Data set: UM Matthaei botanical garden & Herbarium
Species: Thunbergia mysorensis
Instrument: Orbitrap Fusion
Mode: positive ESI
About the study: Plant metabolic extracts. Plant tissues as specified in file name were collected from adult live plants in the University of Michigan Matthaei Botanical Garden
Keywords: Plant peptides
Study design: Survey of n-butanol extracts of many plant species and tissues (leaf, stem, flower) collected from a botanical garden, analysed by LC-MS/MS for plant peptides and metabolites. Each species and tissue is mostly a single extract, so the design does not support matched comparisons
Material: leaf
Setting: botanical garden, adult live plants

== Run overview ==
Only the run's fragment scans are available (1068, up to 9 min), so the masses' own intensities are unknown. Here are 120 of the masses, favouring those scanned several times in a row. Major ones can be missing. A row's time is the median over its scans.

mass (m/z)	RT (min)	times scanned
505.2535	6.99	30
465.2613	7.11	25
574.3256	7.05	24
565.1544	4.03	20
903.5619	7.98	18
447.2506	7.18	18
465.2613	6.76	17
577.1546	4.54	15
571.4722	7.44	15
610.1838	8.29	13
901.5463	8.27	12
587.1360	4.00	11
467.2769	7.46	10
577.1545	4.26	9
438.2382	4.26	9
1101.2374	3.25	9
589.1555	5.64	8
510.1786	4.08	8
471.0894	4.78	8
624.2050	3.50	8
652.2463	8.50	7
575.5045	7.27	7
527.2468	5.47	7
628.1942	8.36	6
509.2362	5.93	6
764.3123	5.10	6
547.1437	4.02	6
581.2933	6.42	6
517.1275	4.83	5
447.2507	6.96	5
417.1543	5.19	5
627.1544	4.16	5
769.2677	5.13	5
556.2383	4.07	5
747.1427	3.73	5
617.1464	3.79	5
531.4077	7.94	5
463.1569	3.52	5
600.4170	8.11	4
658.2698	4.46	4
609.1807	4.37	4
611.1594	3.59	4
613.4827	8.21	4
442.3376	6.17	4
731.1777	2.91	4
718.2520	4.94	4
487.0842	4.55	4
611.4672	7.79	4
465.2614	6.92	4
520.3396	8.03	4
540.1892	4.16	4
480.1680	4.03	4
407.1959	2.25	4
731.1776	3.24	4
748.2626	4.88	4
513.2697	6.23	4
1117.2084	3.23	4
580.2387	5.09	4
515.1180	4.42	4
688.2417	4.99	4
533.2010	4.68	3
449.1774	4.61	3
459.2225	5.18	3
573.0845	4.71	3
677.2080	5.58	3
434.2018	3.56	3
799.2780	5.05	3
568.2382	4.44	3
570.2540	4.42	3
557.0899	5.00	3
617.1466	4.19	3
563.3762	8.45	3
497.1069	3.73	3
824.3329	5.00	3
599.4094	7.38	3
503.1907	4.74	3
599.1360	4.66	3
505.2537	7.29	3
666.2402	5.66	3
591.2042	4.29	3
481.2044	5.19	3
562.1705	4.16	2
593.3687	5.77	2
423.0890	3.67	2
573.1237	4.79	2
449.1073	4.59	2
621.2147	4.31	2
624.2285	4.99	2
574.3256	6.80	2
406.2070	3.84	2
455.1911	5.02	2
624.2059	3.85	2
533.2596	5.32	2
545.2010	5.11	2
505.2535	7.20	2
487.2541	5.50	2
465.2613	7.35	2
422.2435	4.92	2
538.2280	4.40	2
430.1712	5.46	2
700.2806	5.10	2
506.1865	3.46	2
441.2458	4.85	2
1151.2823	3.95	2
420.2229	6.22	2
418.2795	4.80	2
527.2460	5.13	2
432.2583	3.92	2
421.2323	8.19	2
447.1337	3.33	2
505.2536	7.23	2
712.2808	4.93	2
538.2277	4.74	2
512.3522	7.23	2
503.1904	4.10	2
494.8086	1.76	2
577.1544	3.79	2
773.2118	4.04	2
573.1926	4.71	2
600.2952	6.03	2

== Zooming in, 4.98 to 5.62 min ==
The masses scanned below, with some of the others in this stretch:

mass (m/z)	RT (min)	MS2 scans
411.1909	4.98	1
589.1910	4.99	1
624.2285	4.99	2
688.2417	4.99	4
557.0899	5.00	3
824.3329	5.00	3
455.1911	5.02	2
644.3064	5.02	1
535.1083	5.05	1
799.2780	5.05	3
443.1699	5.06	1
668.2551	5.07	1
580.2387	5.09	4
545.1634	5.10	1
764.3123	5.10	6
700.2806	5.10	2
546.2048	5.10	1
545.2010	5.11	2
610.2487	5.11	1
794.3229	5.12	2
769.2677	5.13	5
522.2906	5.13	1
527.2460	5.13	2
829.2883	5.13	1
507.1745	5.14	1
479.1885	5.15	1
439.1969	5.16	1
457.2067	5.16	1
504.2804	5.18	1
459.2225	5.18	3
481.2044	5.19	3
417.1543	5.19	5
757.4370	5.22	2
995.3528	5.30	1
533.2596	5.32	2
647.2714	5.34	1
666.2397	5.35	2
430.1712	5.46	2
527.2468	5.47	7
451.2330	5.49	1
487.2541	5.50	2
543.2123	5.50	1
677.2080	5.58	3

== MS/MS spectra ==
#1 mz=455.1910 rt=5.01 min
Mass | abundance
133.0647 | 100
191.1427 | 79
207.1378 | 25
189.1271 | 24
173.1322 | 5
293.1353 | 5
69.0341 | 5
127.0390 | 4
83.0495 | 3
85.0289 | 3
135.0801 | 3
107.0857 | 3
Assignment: Tentative composition C22H31O10+.

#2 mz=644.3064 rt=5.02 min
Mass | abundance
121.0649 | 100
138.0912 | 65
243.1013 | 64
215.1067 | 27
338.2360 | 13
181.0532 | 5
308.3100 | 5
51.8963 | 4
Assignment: Tentative composition C35H42N5O7+. Another ion of the same compound would help confirm this.

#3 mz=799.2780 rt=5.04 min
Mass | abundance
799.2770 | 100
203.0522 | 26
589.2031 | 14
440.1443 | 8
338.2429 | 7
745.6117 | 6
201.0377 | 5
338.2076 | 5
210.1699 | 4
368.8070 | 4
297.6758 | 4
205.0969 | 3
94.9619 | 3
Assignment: Likely formula C38H48O17 ([M+Na]+, ion C38H48NaO17+). A better scan would help confirm this.

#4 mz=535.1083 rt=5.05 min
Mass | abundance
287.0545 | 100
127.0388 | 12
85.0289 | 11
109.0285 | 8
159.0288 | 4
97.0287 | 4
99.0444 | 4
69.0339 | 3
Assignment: Likely UNII-Y21Y84KXUM, O=C(O)CC(=O)OCC1OC(Oc2c(-c3ccc(O)cc3)oc3cc(O)cc(O)c3c2=O)C(O)C(O)C1O or a close isomer (C24H22O14, [M+H]+).

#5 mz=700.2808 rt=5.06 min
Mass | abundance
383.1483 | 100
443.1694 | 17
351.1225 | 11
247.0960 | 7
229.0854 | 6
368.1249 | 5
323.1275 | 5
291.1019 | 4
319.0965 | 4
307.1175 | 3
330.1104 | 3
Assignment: Tentative composition C32H46NO16+. Another ion of the same compound would help confirm this.

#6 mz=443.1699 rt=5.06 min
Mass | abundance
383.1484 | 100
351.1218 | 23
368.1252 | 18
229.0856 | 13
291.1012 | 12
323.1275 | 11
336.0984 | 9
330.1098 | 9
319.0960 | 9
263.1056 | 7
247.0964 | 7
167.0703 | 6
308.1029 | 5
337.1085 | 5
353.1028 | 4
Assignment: The ion is C24H27O8+.

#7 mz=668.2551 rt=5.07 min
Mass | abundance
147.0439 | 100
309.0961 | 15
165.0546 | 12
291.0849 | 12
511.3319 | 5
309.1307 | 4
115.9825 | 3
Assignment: Likely formula C31H38O15 ([M+NH4]+, ion C31H42NO15+).

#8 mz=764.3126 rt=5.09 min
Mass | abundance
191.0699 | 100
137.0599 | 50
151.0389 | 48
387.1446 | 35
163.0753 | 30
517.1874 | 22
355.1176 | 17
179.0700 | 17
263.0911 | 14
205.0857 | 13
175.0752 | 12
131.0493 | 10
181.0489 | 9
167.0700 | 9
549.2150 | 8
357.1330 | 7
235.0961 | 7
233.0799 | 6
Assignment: Likely formula C37H46O16 ([M+NH4]+, ion C37H50NO16+).

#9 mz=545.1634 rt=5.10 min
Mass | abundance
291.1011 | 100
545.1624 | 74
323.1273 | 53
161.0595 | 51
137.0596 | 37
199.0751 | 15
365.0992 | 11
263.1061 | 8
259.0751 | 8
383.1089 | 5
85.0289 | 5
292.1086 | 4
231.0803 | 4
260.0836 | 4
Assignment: Tentative composition C25H30NaO12+. A better scan would help confirm this.

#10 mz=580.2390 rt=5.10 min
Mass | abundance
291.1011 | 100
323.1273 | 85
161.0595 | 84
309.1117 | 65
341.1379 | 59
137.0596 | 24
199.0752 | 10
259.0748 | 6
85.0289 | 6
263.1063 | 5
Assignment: Likely formula C28H34O12 ([M+NH4]+, ion C28H38NO12+).
Structure candidates for C28H34O12 [M+NH4]+, most likely first: COc1cc(C2Oc3c(OC)cc(C=CCO)cc3C2COC(C)=O)ccc1OC1OC(CO)C(O)C(O)C1O (in silico) 0.13; not listed 0.87

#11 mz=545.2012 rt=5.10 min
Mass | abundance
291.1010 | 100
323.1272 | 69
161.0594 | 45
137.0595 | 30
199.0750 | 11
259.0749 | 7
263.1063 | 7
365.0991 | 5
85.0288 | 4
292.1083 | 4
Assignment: Elutes with scan 10, and together they fit one molecule, C28H34O12, as [M+NH4]+ there and [M+H-H2O]+ here. That would make the ion C28H33O11+.

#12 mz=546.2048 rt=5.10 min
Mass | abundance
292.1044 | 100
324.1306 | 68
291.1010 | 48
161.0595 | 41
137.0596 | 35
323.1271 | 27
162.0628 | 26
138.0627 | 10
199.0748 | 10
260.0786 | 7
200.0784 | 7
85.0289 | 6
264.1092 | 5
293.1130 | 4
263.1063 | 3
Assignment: The ion is C28H33O11+. What was isolated is the M+1 isotope of that ion.

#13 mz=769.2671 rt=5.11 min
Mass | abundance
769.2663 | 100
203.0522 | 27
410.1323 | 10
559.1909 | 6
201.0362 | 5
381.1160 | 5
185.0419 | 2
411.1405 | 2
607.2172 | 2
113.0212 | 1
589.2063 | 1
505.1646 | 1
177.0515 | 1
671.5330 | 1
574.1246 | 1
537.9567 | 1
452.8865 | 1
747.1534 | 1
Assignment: Appears at about the same time as scan 8, and together they fit one molecule, C37H46O16, as [M+NH4]+ there and [M+Na]+ here. So this ion is probably C37H46NaO16+.

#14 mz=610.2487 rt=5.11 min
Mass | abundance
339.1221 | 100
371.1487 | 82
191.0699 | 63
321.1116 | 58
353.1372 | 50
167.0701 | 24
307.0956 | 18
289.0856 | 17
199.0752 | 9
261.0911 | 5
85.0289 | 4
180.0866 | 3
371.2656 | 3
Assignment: Likely formula C29H36O13 ([M+NH4]+, ion C29H40NO13+).
Structure candidates for C29H36O13 [M+NH4]+, most likely first: COc1cc(C2Oc3c(OC)cc(C=CCO)cc3C2COC(C)=O)cc(OC)c1OC1OC(CO)C(O)C(O)C1O (in silico) 0.12; not listed 0.88

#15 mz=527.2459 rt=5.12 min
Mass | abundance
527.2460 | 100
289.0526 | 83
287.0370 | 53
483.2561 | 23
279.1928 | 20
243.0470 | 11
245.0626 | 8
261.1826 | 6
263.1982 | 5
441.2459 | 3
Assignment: Losses from the precursor: CO2 to 483.2561. Likely formula C24H40O11 ([M+Na]+, ion C24H40NaO11+).

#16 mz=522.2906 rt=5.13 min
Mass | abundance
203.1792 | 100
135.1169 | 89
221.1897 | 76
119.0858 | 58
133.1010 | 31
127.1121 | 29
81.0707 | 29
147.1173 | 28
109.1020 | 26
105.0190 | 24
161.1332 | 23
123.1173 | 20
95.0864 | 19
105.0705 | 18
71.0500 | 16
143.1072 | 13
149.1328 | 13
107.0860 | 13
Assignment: Appears at about the same time as scan 15, and the two masses fit one molecule, C24H40O11, as [M+Na]+ there and [M+NH4]+ here. So this ion is probably C24H44NO11+.

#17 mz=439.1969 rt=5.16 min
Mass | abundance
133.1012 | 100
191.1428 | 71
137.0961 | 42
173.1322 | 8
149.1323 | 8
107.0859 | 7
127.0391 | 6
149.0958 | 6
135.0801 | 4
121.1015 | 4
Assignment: The ion is C22H31O9+.

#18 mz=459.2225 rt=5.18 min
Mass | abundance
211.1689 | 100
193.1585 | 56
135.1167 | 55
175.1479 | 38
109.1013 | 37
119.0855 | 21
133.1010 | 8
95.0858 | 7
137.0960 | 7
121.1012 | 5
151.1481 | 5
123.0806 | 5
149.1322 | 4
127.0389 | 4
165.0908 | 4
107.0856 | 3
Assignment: Losses from the precursor: C12H20O10 to 135.1167. [M+H]+ of C22H34O10; a weak lead is CC1=CC(=O)CC(C)(C)C1CCC(C)OC1OC(COC(=O)CC(=O)O)C(O)C(O)C1O or something close to it.

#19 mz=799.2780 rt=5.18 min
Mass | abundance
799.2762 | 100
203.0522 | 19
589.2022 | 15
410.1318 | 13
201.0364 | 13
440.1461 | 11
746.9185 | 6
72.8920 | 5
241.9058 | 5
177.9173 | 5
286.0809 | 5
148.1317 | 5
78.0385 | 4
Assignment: Likely formula C38H48O17 ([M+Na]+, ion C38H48NaO17+). Class: Lignan glycosides.

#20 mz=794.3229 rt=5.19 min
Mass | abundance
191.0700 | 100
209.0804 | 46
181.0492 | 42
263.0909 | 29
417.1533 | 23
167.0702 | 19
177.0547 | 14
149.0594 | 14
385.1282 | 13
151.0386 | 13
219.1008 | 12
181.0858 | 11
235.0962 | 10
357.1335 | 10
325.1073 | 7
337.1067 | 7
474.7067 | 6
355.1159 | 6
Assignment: Elutes with scan 3, and the two masses fit one molecule, C38H48O17, as [M+Na]+ there and [M+NH4]+ here. That would make the ion C38H52NO17+.

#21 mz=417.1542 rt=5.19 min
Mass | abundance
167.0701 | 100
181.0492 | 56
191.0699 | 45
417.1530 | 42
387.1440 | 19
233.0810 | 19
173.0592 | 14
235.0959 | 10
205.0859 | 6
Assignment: The ion is C22H25O8+. Class: Furanoid lignans.

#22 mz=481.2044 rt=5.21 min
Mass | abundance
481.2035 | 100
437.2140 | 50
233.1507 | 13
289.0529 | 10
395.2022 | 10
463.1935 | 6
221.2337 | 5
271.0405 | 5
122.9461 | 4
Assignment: Appears at about the same time as scan 18, and together they fit one molecule, C22H34O10, as [M+H]+ there and [M+Na]+ here. That would make the ion C22H34NaO10+.
Structure candidates for C22H34O10 [M+Na]+, most likely first: CC1=CC(=O)CC(C)(C)C1CCC(C)OC1OC(COC(=O)CC(=O)O)C(O)C(O)C1O 0.35; not listed 0.65

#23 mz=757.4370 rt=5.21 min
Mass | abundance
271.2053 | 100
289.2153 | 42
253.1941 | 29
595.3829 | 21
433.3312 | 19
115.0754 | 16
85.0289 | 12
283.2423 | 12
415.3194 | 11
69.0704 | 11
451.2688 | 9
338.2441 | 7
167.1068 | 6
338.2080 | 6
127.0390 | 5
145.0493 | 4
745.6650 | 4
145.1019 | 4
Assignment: Losses from the precursor: C12H20O10 to 433.3312. Likely formula C39H64O14 ([M+H]+, ion C39H65O14+). Class: Steroids and steroid derivatives.

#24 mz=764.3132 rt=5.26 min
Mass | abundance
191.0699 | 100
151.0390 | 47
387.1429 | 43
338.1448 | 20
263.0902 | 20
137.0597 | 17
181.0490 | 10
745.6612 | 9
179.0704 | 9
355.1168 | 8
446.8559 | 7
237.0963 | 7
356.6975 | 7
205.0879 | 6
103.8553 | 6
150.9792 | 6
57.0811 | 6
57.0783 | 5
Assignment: The ion is C37H50NO16+.

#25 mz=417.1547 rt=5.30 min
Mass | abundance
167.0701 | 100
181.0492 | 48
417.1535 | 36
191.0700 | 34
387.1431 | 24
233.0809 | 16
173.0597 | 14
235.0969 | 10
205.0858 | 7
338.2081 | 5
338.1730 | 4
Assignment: The ion is C22H25O8+.

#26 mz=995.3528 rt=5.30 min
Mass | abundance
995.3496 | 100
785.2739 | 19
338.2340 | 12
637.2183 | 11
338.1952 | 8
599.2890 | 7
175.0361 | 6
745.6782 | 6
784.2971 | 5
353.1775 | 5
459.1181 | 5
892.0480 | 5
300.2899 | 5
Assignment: Tentative composition C48H60NaO21+. A better scan would help confirm this.

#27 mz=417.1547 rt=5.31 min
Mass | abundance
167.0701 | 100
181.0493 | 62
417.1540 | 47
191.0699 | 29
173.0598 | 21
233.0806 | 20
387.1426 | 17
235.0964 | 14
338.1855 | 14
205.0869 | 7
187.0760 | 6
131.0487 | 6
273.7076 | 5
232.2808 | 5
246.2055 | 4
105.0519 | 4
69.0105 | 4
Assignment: Tentatively Ciwujiatone, COc1cc(C(=O)C2COC(c3cc(OC)c(O)c(OC)c3)C2CO)cc(OC)c1O (C22H26O9, [M+H-H2O]+).
Structure candidates for C22H26O9 [M+H-H2O]+, most likely first: Ciwujiatone, COc1cc(C(=O)C2COC(c3cc(OC)c(O)c(OC)c3)C2CO)cc(OC)c1O 0.59; COc1cc(C2OCC3C2COC3(O)c2cc(OC)c(O)c(OC)c2)cc(OC)c1O (in silico) 0.03; not listed 0.38

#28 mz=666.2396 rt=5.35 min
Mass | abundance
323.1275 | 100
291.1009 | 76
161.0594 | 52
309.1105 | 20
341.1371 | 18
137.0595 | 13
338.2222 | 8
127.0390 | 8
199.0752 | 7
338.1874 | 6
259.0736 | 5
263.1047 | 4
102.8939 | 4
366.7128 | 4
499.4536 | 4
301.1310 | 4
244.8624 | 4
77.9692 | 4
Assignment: Likely formula C31H36O15 ([M+NH4]+, ion C31H40NO15+).
Structure candidates for C31H36O15 [M+NH4]+, most likely first: COc1cc(C2Oc3c(OC)cc(C=CCOC4OC(COC(=O)CC(=O)O)C(O)C(O)C4O)cc3C2COC(C)=O)ccc1O (in silico) 0.14; not listed 0.86

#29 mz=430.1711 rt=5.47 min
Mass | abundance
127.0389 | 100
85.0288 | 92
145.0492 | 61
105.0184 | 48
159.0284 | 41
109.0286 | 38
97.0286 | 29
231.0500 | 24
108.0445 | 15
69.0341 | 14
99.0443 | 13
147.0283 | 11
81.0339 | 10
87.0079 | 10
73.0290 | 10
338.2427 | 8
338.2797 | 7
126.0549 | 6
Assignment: Likely formula C19H24O10 ([M+NH4]+, ion C19H28NO10+).
Structure candidates for C19H24O10 [M+NH4]+, most likely first: C=CCc1ccc(OC2OC(COC(=O)CC(=O)O)C(O)C(O)C2O)c(OC)c1 0.26; not listed 0.74

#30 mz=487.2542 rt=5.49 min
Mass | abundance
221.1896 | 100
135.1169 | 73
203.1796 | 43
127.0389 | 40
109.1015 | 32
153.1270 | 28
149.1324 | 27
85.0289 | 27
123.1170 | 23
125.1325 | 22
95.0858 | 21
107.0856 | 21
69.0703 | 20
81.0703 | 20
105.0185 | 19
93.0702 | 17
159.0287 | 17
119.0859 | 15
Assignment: The ion is C24H39O10+.

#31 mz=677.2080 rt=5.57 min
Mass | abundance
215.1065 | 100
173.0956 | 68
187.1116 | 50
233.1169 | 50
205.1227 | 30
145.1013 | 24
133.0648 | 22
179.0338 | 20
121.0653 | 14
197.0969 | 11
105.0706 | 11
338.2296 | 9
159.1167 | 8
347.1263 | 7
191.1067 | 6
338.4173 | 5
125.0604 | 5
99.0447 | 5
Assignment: Low-mass fragments fit 159.1167 C12H15+, 145.1013 C11H13+, 121.0653 C8H9O+, 99.0447 C5H7O2+.

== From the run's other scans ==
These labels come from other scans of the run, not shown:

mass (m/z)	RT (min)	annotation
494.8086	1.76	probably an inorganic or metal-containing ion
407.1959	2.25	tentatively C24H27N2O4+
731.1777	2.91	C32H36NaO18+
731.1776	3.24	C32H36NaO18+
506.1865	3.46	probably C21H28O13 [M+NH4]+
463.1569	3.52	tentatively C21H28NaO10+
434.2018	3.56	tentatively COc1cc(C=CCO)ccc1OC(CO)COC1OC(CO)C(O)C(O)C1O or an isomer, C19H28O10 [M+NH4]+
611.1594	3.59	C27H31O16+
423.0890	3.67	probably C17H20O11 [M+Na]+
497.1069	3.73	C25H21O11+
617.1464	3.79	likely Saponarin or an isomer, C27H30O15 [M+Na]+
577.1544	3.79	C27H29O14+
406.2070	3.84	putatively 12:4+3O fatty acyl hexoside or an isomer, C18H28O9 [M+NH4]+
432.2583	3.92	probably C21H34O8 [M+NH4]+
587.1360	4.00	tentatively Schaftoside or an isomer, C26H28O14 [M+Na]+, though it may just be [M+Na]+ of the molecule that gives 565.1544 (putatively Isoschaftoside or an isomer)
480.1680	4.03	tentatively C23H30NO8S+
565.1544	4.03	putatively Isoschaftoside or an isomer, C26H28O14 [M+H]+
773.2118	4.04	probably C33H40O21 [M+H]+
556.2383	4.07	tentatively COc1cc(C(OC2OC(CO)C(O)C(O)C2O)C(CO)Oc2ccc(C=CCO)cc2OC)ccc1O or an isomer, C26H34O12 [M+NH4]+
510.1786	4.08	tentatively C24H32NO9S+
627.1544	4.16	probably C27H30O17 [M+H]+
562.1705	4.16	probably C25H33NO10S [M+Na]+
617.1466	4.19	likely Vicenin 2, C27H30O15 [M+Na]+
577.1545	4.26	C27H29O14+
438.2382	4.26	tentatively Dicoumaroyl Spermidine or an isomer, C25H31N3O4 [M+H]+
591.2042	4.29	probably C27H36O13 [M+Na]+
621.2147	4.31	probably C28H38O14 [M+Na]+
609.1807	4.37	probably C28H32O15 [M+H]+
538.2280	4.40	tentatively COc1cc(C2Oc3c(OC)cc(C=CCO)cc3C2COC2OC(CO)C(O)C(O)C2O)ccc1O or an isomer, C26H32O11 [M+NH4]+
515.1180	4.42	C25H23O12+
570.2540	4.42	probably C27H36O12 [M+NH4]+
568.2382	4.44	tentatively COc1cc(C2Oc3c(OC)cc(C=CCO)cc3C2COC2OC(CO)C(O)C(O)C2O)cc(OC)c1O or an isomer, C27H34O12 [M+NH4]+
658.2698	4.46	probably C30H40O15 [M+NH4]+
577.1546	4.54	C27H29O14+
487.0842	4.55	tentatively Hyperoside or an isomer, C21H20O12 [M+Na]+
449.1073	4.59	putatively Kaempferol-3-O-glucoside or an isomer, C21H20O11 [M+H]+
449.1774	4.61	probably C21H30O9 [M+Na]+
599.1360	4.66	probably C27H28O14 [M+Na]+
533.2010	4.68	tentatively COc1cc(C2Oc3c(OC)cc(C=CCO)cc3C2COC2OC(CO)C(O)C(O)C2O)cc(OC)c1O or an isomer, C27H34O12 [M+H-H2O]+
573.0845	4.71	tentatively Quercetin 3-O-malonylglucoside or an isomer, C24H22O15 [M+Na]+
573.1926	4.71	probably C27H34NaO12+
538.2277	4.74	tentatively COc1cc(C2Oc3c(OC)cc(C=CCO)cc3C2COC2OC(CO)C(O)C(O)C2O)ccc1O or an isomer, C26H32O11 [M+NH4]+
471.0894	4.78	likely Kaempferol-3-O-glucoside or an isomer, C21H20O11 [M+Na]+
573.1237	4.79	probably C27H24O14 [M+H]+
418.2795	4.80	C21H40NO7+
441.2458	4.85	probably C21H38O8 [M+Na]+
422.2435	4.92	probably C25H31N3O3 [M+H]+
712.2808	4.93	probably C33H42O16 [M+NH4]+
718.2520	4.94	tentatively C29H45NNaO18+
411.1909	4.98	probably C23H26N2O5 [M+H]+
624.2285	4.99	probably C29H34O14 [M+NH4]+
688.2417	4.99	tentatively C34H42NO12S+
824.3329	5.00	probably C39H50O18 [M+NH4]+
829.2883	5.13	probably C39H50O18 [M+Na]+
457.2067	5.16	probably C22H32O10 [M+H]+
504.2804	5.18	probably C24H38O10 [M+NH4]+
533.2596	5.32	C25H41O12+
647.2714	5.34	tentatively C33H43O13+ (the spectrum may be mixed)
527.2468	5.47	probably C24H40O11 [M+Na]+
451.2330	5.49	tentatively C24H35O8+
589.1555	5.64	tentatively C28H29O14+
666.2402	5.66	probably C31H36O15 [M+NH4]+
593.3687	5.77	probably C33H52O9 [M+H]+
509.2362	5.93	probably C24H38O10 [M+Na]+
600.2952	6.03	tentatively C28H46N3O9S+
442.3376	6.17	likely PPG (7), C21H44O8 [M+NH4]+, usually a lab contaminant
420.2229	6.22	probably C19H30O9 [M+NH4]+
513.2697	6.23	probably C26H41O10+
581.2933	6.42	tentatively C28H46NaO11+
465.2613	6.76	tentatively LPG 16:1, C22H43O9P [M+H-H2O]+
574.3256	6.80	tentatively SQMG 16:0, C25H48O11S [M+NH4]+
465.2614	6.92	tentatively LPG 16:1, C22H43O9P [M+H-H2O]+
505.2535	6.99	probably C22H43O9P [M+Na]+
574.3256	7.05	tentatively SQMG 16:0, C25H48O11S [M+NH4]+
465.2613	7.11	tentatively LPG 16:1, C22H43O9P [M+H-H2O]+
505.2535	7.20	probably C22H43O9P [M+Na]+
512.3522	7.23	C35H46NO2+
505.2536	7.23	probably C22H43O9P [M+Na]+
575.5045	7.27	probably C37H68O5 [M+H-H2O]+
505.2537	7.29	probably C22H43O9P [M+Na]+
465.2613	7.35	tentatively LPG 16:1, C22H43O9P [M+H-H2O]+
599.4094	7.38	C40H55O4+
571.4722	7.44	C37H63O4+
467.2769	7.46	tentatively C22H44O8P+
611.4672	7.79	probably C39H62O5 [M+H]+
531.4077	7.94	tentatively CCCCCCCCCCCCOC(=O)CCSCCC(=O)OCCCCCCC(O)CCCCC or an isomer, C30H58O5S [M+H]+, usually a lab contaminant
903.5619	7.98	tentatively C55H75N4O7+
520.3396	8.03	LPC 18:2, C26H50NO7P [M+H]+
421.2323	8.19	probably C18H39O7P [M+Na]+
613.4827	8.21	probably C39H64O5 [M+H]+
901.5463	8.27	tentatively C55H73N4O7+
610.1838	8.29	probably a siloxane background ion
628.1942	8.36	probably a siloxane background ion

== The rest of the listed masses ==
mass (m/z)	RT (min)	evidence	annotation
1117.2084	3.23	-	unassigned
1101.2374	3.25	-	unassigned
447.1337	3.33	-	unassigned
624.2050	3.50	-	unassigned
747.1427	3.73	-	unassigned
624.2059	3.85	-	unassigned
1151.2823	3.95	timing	probably [2M+Na]+ of the molecule that gives 565.1544 (putatively Isoschaftoside or an isomer)
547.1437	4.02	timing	probably [M+H-H2O]+ of the molecule that gives 565.1544 (putatively Isoschaftoside or an isomer)
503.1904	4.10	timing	probably [M+H-2H2O]+ of the molecule that gives 556.2383 (C26H34O12)
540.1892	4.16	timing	probably [M+H]+ of the molecule that gives 562.1705 (C25H33NO10S)
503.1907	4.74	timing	probably [M+H-H2O]+ of the molecule that gives 538.2277 (C26H32O11)
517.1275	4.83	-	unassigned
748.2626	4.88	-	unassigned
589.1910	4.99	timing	probably [M+H-H2O]+ of the molecule that gives 624.2285 (C29H34O14)
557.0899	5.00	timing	probably [M+Na]+ of the molecule that gives 535.1083 (likely UNII-Y21Y84KXUM or an isomer)
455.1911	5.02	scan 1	tentatively C22H31O10+
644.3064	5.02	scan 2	tentatively C35H42N5O7+
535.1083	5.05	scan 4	likely UNII-Y21Y84KXUM or an isomer, C24H22O14 [M+H]+
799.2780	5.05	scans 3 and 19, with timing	probably [M+Na]+ of the molecule that gives 794.3229 (C38H48O17)
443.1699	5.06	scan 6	C24H27O8+
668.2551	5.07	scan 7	probably C31H38O15 [M+NH4]+
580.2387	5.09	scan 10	probably C28H34O12 [M+NH4]+
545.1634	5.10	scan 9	tentatively C25H30NaO12+
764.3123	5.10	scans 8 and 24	probably C37H46O16 [M+NH4]+
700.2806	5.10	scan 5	tentatively C32H46NO16+
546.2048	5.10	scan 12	perhaps an isotope peak of C28H33O11+
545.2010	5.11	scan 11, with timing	probably [M+H-H2O]+ of the molecule that gives 580.2387 (C28H34O12)
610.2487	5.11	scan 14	probably C29H36O13 [M+NH4]+
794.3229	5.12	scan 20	probably C38H48O17 [M+NH4]+
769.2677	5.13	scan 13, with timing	probably [M+Na]+ of the molecule that gives 764.3123 (C37H46O16)
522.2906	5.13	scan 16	probably C24H40O11 [M+NH4]+
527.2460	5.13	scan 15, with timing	probably [M+Na]+ of the molecule that gives 522.2906 (C24H40O11)
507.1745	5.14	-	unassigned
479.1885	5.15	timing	probably [M+Na]+ of the molecule that gives 457.2067 (C22H32O10)
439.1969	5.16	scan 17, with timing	probably [M+H-H2O]+ of the molecule that gives 457.2067 (C22H32O10)
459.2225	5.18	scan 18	tentatively CC1=CC(=O)CC(C)(C)C1CCC(C)OC1OC(COC(=O)CC(=O)O)C(O)C(O)C1O or an isomer, C22H34O10 [M+H]+
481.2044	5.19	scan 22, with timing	probably [M+Na]+ of the molecule that gives 459.2225 (C22H34O10)
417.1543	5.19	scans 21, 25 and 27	tentatively Ciwujiatone, C22H26O9 [M+H-H2O]+
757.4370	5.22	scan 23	probably C39H64O14 [M+H]+
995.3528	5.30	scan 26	tentatively C48H60NaO21+
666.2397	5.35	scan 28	probably C31H36O15 [M+NH4]+
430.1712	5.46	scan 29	probably C19H24O10 [M+NH4]+
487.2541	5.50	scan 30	C24H39O10+
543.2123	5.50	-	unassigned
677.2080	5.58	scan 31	unassigned
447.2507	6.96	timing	probably [M+H-2H2O]+ of the molecule that gives 465.2614 (tentatively LPG 16:1)
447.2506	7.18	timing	probably [M+H-2H2O]+ of the molecule that gives 465.2613 (tentatively LPG 16:1)
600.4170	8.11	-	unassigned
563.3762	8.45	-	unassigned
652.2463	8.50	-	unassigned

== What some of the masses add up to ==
- At 4.03 min, 3 masses probably come from one molecule, putatively Isoschaftoside or an isomer (C26H28O14): 565.1544 [M+H]+, 547.1437 [M+H-H2O]+ and 1151.2823 [2M+Na]+.
- At 4.07 min, 2 masses probably come from one molecule, tentatively COc1cc(C(OC2OC(CO)C(O)C(O)C2O)C(CO)Oc2ccc(C=CCO)cc2OC)ccc1O or an isomer (C26H34O12): 556.2383 [M+NH4]+ and 503.1904 [M+H-2H2O]+.
- At 4.16 min, 2 masses probably come from one molecule, C25H33NO10S: 562.1705 [M+Na]+ and 540.1892 [M+H]+.
- At 4.74 min, 2 masses probably come from one molecule, tentatively COc1cc(C2Oc3c(OC)cc(C=CCO)cc3C2COC2OC(CO)C(O)C(O)C2O)ccc1O or an isomer (C26H32O11): 538.2277 [M+NH4]+ and 503.1907 [M+H-H2O]+.
- At 4.99 min, 2 masses probably come from one molecule, C29H34O14: 624.2285 [M+NH4]+ and 589.1910 [M+H-H2O]+.
- At 5.05 min, 2 masses probably come from one molecule, likely UNII-Y21Y84KXUM or an isomer (C24H22O14): 535.1083 [M+H]+ and 557.0899 [M+Na]+.
- At 5.09 min, 2 masses probably come from one molecule, C28H34O12: 580.2387 [M+NH4]+ and 545.2010 [M+H-H2O]+.
- At 5.10 min, 2 masses probably come from one molecule, C37H46O16: 764.3123 [M+NH4]+ and 769.2677 [M+Na]+.
- At 5.12 min, 2 masses probably come from one molecule, C38H48O17: 794.3229 [M+NH4]+ and 799.2780 [M+Na]+.
- At 5.13 min, 2 masses probably come from one molecule, C24H40O11: 522.2906 [M+NH4]+ and 527.2460 [M+Na]+.
- At 5.16 min, 3 masses probably come from one molecule, C22H32O10: 457.2067 [M+H]+, 479.1885 [M+Na]+ and 439.1969 [M+H-H2O]+.
- At 5.18 min, 2 masses probably come from one molecule, tentatively CC1=CC(=O)CC(C)(C)C1CCC(C)OC1OC(COC(=O)CC(=O)O)C(O)C(O)C1O or an isomer (C22H34O10): 459.2225 [M+H]+ and 481.2044 [M+Na]+.
- At 6.92 min, 2 masses probably come from one molecule, tentatively LPG 16:1 (C22H43O9P): 465.2614 [M+H-H2O]+ and 447.2507 [M+H-2H2O]+.
- At 7.11 min, 2 masses probably come from one molecule, tentatively LPG 16:1 (C22H43O9P): 465.2613 [M+H-H2O]+ and 447.2506 [M+H-2H2O]+.